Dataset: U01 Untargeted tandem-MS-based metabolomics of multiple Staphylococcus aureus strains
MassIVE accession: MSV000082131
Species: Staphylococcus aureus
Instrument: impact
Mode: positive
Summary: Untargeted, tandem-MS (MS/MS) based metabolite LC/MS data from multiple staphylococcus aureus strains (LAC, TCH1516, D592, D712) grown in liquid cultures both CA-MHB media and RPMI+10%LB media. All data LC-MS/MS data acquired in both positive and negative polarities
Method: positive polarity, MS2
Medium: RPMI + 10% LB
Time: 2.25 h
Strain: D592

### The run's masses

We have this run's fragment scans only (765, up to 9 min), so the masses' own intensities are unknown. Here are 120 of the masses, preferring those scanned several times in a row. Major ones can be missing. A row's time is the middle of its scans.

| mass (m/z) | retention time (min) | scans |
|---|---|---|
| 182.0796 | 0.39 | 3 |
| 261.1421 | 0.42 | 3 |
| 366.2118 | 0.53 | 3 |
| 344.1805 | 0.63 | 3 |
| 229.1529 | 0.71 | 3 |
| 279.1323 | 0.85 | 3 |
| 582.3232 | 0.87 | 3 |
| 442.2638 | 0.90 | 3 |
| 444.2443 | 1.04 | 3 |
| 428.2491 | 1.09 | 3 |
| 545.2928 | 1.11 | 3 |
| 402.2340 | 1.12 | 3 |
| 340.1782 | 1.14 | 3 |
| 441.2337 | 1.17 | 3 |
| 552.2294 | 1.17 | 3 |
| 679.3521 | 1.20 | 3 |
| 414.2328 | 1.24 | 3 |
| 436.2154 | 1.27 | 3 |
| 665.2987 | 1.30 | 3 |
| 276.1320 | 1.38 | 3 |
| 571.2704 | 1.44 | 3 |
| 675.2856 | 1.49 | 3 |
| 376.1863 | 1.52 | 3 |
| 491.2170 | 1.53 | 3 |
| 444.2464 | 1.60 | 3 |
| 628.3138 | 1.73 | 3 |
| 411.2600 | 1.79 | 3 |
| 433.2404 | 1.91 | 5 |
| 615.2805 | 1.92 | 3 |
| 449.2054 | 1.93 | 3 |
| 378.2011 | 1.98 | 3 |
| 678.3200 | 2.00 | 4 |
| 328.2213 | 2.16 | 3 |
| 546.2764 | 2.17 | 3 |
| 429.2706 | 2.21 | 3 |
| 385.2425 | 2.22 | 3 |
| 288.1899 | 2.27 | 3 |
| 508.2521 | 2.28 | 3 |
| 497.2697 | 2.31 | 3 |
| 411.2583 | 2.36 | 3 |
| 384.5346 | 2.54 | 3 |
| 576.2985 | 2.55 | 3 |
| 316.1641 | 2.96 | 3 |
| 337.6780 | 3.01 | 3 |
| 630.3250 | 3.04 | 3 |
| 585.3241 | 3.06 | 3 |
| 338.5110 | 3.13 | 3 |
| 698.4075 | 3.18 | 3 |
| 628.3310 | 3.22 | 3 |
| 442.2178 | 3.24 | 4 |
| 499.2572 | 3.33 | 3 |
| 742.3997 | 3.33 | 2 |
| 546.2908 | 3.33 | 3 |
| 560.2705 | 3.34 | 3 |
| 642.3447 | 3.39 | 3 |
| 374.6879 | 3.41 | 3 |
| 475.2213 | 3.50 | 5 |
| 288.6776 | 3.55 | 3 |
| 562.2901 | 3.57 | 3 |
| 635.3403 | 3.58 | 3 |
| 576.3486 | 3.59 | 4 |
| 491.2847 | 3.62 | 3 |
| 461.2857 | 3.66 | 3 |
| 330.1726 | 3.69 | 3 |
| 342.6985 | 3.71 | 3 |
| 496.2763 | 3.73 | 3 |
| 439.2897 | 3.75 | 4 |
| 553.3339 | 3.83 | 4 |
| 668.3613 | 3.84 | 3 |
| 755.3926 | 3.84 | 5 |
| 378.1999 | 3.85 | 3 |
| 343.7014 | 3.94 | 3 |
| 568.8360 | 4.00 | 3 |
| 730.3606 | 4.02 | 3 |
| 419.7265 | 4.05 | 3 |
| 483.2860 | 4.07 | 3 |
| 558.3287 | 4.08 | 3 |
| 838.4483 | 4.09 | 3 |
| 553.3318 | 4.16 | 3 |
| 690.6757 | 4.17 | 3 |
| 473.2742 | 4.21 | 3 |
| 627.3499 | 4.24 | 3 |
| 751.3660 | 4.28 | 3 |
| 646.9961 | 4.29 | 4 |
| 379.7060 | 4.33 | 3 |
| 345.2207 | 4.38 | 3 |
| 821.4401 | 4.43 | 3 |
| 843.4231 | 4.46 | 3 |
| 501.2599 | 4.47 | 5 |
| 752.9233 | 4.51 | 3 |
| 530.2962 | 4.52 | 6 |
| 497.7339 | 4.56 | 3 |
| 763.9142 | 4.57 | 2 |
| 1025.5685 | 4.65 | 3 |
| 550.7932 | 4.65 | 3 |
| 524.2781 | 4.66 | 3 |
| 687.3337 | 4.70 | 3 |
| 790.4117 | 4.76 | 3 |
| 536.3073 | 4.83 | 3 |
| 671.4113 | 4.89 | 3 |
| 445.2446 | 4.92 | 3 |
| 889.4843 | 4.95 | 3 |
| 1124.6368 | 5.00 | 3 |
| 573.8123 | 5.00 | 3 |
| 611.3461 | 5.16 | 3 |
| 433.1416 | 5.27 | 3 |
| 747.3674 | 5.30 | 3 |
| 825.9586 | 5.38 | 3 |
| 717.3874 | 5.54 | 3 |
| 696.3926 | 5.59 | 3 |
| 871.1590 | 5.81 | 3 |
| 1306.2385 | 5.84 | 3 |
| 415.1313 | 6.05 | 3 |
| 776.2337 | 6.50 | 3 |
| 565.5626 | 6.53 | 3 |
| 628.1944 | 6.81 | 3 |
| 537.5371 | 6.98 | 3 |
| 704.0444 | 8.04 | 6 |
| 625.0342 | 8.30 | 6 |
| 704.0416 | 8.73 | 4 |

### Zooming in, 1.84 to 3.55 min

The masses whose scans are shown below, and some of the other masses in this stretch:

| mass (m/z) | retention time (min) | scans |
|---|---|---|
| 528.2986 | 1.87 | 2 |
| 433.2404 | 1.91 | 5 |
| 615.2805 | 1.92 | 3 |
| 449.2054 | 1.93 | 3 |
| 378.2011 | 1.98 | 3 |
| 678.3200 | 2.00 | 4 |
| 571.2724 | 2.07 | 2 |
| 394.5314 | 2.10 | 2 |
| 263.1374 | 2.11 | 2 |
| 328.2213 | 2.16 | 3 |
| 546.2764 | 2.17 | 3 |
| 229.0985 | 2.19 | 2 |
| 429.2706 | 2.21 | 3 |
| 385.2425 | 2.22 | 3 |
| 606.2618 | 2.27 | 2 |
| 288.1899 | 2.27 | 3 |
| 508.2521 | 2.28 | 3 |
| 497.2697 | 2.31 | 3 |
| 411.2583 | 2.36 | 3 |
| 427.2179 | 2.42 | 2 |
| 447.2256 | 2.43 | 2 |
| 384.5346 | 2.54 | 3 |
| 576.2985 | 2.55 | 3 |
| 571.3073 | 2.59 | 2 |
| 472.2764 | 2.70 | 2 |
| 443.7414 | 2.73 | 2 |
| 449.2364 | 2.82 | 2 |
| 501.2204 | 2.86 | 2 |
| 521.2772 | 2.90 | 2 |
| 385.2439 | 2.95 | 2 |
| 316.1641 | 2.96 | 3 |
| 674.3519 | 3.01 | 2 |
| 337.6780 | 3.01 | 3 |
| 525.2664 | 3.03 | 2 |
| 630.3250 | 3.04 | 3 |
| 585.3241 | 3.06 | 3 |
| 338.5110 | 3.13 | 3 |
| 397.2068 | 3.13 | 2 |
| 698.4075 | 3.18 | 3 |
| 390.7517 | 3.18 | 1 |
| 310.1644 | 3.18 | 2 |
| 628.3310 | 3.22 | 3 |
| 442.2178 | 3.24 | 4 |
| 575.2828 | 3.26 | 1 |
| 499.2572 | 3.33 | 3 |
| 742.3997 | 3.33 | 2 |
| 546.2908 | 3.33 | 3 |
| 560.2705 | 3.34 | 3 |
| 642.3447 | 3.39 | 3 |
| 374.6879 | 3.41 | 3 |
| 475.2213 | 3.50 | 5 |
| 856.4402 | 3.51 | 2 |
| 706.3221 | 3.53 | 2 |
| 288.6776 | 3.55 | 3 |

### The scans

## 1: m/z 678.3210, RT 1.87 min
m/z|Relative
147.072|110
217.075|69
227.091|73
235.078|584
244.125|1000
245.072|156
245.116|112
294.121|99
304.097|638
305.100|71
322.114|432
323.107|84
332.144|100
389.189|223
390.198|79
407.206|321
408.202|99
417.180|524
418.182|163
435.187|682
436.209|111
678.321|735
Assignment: Ion formula probably C29H44N9O10+. This scan alone may not settle the call. (p = 0.83).
Peak assignments: 217.075 C15H9N2+ | 245.116 C15H17O3+ | 678.321 C29H44N9O10+ (precursor)

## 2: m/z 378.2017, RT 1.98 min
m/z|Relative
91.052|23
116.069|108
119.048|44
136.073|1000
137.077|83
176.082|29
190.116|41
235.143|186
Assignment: Likely Tyr-Val-Pro, CC(C)C(NC(=O)C(N)Cc1ccc(O)cc1)C(=O)N1CCCC1C(=O)O or a close isomer (C19H27N3O5, [M+H]+). (p = 0.78). Class: Carboxylic acids and derivatives.
Peak assignments: 116.069 C5H10NO2+ | 119.048 C8H7O+ | 235.143 C13H19N2O2+

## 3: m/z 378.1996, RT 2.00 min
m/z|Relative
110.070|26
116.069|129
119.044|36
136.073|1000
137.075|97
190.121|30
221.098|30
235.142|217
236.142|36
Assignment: Likely Tyr-Val-Pro, CC(C)C(NC(=O)C(N)Cc1ccc(O)cc1)C(=O)N1CCCC1C(=O)O or a close isomer (C19H27N3O5, [M+H]+). (p = 0.78). Class: Carboxylic acids and derivatives.
Peak assignments: 116.069 C5H10NO2+ | 235.142 C13H19N2O2+

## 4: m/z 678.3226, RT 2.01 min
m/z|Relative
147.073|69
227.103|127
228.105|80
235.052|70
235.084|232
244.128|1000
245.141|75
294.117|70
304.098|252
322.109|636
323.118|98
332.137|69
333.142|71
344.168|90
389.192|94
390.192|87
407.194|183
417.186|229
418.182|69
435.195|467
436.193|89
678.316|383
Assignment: Ion formula probably C29H44N9O10+. (p = 0.61)

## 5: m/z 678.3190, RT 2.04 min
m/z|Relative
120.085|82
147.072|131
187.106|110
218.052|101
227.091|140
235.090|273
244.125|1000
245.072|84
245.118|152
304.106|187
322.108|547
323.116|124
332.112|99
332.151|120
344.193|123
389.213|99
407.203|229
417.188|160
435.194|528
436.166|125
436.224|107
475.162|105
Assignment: Ion formula probably C29H44N9O10+. This scan alone may not settle the call. (p = 0.80)

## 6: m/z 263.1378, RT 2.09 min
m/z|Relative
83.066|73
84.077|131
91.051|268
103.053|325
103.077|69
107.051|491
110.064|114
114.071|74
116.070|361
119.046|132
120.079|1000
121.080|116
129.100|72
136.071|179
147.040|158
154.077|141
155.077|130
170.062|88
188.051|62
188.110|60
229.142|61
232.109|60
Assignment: C14H19N2O3+; most likely C14H18N2O3 as [M+H]+. No structure assigned. (p = 0.77).
Peak assignments: 91.051 C2H7N2O2+ | 103.053 C8H7+ | 116.070 C5H10NO2+ | 119.046 C3H7N2O3+

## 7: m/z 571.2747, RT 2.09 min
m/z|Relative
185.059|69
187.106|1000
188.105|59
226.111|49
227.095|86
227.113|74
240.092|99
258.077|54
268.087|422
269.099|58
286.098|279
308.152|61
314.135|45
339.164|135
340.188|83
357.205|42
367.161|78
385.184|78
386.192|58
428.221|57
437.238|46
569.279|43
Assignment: C24H39N6O10+; most likely C24H38N6O10 as [M+H]+. No structure assigned. (p = 0.77).
Peak assignments: 185.059 C12H9O2+ | 187.106 C8H15N2O3+ | 240.092 C5H14N5O6+ | 308.152 C10H22N5O6+ | 340.188 C21H26NO3+ | 428.221 C16H34N3O10+

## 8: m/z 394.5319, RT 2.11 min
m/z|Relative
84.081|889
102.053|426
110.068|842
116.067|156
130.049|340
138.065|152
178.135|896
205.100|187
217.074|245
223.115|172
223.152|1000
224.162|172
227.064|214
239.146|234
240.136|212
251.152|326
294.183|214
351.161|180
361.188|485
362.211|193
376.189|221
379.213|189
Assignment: Small ions: 102.053 C4H8NO2+, 84.081 C5H10N+. Commonly read as 84.081 (lysine or pipecolate immonium), though other structures fit. No formula scored well. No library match.

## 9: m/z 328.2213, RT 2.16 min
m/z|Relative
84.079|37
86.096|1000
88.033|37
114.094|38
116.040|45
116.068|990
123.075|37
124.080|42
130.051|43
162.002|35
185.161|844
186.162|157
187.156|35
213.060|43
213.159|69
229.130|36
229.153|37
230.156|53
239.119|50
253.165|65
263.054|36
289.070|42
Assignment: The ion is C16H30N3O4+. This scan alone may not settle the call.

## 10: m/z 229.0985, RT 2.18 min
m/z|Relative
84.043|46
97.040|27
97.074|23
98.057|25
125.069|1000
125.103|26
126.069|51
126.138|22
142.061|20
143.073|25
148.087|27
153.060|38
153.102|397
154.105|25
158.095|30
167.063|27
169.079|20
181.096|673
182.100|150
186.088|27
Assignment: Tentatively cyclo(methionylpropyl), CSCCC1NC(=O)C2CCCN2C1=O or a related isomer (C10H16N2O2S, [M+H]+). (p = 0.57).
Peak assignments: 125.069 C6H9N2O+ | 153.102 C8H13N2O+ | 181.096 C9H13N2O2+

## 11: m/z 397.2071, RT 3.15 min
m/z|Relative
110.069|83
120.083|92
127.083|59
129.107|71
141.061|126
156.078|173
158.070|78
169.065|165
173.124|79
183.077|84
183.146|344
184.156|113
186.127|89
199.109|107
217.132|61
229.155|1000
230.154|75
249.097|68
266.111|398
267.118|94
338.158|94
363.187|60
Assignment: Ion formula probably C18H29N4O6+. (p = 0.60).
Peak assignments: 158.070 C9H8N3+ | 169.065 C12H9O+ | 183.077 C8H11N2O3+ | 186.127 C13H16N+ | 217.132 C13H17N2O+ | 229.155 C11H21N2O3+ | 230.154 C15H20NO+ | 249.097 C11H13N4O3+ | 266.111 C12H16N3O4+ | 338.158 C17H24NO6+

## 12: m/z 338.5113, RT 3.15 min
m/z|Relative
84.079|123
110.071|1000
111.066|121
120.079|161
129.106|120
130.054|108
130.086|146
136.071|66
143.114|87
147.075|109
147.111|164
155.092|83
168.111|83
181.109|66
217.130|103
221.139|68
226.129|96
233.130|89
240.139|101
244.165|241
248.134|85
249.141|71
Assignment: Small ions: 130.086 C6H12NO2+. No formula scored well. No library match.

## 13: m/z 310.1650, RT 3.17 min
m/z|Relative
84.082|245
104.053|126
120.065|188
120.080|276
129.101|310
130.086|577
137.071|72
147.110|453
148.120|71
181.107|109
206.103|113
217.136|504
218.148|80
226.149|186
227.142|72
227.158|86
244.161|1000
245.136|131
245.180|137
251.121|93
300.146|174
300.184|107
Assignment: Small ions: 120.080 C8H10N+, 120.065 C4H10NO3+. Commonly read as 120.080 (phenylalanine immonium), though other structures fit. No formula scored well. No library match.

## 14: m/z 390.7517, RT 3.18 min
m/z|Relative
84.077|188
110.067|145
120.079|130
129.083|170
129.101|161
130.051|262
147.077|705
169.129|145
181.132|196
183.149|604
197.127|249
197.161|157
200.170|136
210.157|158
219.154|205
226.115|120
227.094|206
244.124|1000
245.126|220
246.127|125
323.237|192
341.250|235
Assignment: No formula scored well. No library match.

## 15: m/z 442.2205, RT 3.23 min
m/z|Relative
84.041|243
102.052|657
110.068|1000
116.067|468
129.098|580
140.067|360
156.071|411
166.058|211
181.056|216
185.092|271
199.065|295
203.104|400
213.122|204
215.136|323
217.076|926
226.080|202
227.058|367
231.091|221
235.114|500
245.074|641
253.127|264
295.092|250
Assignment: No formula scored well. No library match.

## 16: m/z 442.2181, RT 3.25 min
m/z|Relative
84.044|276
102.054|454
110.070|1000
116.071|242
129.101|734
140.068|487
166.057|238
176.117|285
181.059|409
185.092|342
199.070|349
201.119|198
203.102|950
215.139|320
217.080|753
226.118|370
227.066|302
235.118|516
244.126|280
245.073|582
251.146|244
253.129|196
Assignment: Small ions: 116.071 C5H10NO2+, 102.054 C4H8NO2+, 84.044 C4H6NO+. Commonly read as 84.044 (glutamate or glutamine fragment), though other structures fit. No formula scored well. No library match.

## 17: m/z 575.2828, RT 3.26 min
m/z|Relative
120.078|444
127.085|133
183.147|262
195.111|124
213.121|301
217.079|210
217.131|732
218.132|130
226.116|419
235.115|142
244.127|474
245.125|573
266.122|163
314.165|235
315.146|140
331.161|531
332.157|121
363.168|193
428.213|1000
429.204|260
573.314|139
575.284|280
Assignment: Tentatively NC(=O)CCC(NC(=O)C1CCCN1C(=O)C1CCCN1C(=O)C(N)Cc1ccccc1)C(=O)NC(CO)C(=O)O or a related isomer (C27H38N6O8, [M+H]+). (p = 0.67). Class: Polypeptides. This scan alone may not settle the call.
Peak assignments: 127.085 C6H11N2O+ | 213.121 C10H17N2O3+ | 217.131 C13H17N2O+ | 244.127 C10H18N3O4+ | 331.161 C13H23N4O6+ | 363.168 C22H23N2O3+ | 575.284 C27H39N6O8+ (precursor)

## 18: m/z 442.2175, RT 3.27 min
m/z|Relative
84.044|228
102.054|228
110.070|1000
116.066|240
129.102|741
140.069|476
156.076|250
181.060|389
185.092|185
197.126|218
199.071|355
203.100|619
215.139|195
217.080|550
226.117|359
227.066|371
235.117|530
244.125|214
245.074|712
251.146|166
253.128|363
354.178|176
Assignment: Small ions: 102.054 C4H8NO2+, 84.044 C4H6NO+. Commonly read as 84.044 (glutamate or glutamine fragment), though other structures fit. Candidate ion formulas, none certain: C20H32N3O8+ 0.20. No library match.

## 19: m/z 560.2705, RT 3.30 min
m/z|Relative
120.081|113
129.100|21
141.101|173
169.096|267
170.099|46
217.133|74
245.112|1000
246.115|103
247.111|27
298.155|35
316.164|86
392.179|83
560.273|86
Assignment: Likely CC(N)C(=O)N1CCCC1C(=O)NC(Cc1ccccc1)C(=O)N1CCCC1C(=O)NC(CCC(=O)O)C(=O)O or a close isomer (C27H37N5O8, [M+H]+). (p = 0.78). Class: Polypeptides.
Peak assignments: 120.081 C8H10N+ | 141.101 C7H13N2O+ | 169.096 C8H13N2O2+ | 217.133 C13H17N2O+ | 245.112 C10H17N2O5+ | 316.164 C17H22N3O3+ | 560.273 C27H38N5O8+ (precursor)

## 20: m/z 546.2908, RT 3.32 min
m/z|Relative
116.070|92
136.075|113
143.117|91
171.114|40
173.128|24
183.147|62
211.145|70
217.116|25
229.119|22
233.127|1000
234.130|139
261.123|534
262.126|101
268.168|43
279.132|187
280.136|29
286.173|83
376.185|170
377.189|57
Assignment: Tentatively CC(N)C(=O)NC(C(=O)N1CCCC1C(=O)NC(Cc1ccc(O)cc1)C(=O)N1CCCC1C(=O)O)C(C)C or a related isomer (C27H39N5O7, [M+H]+). (p = 0.63). Class: Polypeptides.
Peak assignments: 116.070 C5H10NO2+ | 136.075 C8H10NO+ | 143.117 C7H15N2O+ | 183.147 C10H19N2O+ | 211.145 C16H19+ | 233.127 C13H17N2O2+ | 261.123 C14H17N2O3+ | 268.168 C18H22NO+ | 279.132 C14H19N2O4+ | 286.173 C13H24N3O4+

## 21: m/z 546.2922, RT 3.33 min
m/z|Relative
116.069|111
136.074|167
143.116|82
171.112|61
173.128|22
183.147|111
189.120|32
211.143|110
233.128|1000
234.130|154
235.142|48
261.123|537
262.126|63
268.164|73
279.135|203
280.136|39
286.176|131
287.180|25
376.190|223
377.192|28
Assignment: Tentatively CC(N)C(=O)NC(C(=O)N1CCCC1C(=O)NC(Cc1ccc(O)cc1)C(=O)N1CCCC1C(=O)O)C(C)C or a related isomer (C27H39N5O7, [M+H]+). (p = 0.63). Class: Polypeptides.
Peak assignments: 116.069 C5H10NO2+ | 171.112 C8H15N2O2+ | 211.143 C11H19N2O2+ | 233.128 C13H17N2O2+ | 235.142 C13H19N2O2+ | 261.123 C14H17N2O3+ | 268.164 C13H22N3O3+ | 376.190 C24H26NO3+

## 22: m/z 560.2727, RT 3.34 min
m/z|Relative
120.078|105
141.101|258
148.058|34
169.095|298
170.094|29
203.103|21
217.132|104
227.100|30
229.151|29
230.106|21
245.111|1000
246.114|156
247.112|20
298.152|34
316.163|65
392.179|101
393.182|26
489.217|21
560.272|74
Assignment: Likely CC(N)C(=O)N1CCCC1C(=O)NC(Cc1ccccc1)C(=O)N1CCCC1C(=O)NC(CCC(=O)O)C(=O)O or a close isomer (C27H37N5O8, [M+H]+). (p = 0.77). Class: Polypeptides.
Peak assignments: 141.101 C7H13N2O+ | 217.132 C13H17N2O+ | 245.111 C10H17N2O5+ | 316.163 C17H22N3O3+ | 392.179 C19H26N3O6+ | 560.272 C27H38N5O8+ (precursor)

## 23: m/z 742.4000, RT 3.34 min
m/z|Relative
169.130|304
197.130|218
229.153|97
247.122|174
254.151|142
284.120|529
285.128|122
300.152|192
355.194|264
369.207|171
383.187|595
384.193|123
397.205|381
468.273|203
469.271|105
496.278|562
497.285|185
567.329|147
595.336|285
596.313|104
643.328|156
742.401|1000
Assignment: Tentatively CCC(C)C(NC(=O)C(CCC(=O)O)NC(=O)CNC(=O)C1CCCN1C(=O)C(N)C(C)C)C(=O)NC(C(=O)NC(CCC(=O)O)C(=O)O)C(C)C or a related isomer (C33H55N7O12, [M+H]+). (p = 0.58).
Peak assignments: 197.130 C15H17+ | 229.153 C11H21N2O3+ | 247.122 C17H15N2+ | 284.120 C7H18N5O7+ | 496.278 C23H38N5O7+ | 595.336 C27H51N2O12+ | 643.328 C28H47N6O11+ | 742.401 C33H56N7O12+ (precursor)

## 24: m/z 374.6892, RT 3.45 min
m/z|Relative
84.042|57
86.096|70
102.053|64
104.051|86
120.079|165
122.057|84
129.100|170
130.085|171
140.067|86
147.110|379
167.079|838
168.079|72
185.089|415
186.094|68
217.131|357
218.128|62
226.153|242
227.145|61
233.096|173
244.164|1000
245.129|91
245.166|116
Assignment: Small ions: 102.053 C4H8NO2+, 86.096 C5H12N+. No formula scored well. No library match.

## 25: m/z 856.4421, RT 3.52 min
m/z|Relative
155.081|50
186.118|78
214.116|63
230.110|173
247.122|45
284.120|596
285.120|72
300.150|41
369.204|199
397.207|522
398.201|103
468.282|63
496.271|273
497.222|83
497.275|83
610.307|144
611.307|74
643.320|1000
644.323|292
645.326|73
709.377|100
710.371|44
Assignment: C37H62N9O14+; most likely C37H61N9O14 as [M+H]+. No structure assigned. (p = 0.80). Class: Carboxylic acids and derivatives.
Candidates for C37H61N9O14 [M+H]+, with the chance of each: 0.07 CCC(C)C(NC(=O)C(CCC(=O)O)NC(=O)CNC(=O)C1CCCN1C(=O)C(NC(=O)C(N)CC(N)=O)C(C)C)C(=O)NC(C(=O)NC(CCC(=O)O)C(=O)O)C(C)C (in silico) | 0.04 CC(C)CC(NC(=O)C(CCC(=O)O)NC(=O)CNC(=O)C1CCCN1C(=O)C(NC(=O)C(N)CC(N)=O)C(C)C)C(=O)NC(C(=O)NC(CCC(=O)O)C(=O)O)C(C)C (in silico) | 0.89 something else
Peak assignments: 155.081 C7H11N2O2+ | 247.122 C17H15N2+

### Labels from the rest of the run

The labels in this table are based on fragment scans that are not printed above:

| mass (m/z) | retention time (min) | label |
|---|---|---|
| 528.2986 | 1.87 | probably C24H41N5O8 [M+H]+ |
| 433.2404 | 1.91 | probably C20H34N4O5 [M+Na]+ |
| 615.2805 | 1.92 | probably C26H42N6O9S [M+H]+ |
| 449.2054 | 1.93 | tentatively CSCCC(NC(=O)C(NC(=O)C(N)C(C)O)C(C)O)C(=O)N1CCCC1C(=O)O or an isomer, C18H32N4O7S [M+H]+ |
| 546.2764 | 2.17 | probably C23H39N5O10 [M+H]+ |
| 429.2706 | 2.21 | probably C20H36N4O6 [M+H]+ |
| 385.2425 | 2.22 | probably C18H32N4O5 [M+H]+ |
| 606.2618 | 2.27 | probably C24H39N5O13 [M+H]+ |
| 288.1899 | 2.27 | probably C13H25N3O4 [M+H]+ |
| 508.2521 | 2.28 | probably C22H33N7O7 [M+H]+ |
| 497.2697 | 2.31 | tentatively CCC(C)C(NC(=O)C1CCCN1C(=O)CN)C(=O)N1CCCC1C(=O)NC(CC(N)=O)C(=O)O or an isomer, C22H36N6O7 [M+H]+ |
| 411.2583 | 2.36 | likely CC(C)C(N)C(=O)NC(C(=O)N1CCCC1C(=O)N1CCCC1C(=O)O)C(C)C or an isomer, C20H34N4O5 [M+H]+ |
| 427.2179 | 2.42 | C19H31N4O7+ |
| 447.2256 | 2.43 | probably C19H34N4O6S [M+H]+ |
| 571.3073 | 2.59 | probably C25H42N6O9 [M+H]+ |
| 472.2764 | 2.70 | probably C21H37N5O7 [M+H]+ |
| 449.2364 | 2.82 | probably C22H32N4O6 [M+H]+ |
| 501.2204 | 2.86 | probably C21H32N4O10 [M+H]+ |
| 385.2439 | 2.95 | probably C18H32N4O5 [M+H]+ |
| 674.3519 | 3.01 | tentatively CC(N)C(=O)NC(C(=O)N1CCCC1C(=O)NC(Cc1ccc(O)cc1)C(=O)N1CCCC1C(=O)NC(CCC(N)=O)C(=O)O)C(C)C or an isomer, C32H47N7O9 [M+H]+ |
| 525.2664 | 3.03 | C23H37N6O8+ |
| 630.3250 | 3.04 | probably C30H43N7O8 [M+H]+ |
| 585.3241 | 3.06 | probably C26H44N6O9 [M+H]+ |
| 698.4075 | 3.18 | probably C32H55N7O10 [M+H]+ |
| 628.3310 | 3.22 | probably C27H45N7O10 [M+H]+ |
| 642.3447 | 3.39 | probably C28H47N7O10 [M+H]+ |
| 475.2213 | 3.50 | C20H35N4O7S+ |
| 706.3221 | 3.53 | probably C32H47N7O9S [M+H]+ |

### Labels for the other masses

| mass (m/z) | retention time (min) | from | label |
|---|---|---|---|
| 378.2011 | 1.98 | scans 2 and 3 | likely Tyr-Val-Pro or an isomer, C19H27N3O5 [M+H]+ |
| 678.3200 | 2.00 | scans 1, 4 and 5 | tentatively C29H44N9O10+ |
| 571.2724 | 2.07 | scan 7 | probably C24H38N6O10 [M+H]+ |
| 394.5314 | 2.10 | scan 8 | unassigned |
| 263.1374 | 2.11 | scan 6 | probably C14H18N2O3 [M+H]+ |
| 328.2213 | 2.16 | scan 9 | probably C16H30N3O4+ |
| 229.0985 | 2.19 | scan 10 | tentatively cyclo(methionylpropyl) or an isomer, C10H16N2O2S [M+H]+ |
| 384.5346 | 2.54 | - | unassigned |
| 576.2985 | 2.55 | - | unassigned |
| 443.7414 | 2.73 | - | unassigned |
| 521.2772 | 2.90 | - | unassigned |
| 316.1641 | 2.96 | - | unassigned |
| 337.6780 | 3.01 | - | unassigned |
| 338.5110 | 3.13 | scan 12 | unassigned |
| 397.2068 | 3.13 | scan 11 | tentatively C18H29N4O6+ |
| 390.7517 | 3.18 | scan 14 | unassigned |
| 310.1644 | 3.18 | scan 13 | unassigned |
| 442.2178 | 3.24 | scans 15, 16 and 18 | unassigned |
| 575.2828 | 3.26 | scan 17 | tentatively NC(=O)CCC(NC(=O)C1CCCN1C(=O)C1CCCN1C(=O)C(N)Cc1ccccc1)C(=O)NC(CO)C(=O)O or an isomer, C27H38N6O8 [M+H]+ |
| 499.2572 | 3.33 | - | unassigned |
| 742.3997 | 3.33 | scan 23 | tentatively CCC(C)C(NC(=O)C(CCC(=O)O)NC(=O)CNC(=O)C1CCCN1C(=O)C(N)C(C)C)C(=O)NC(C(=O)NC(CCC(=O)O)C(=O)O)C(C)C or an isomer, C33H55N7O12 [M+H]+ |
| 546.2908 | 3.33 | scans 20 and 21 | tentatively CC(N)C(=O)NC(C(=O)N1CCCC1C(=O)NC(Cc1ccc(O)cc1)C(=O)N1CCCC1C(=O)O)C(C)C or an isomer, C27H39N5O7 [M+H]+ |
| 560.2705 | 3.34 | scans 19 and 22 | likely CC(N)C(=O)N1CCCC1C(=O)NC(Cc1ccccc1)C(=O)N1CCCC1C(=O)NC(CCC(=O)O)C(=O)O or an isomer, C27H37N5O8 [M+H]+ |
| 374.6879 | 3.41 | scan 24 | unassigned |
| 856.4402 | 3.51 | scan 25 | probably C37H61N9O14 [M+H]+ |
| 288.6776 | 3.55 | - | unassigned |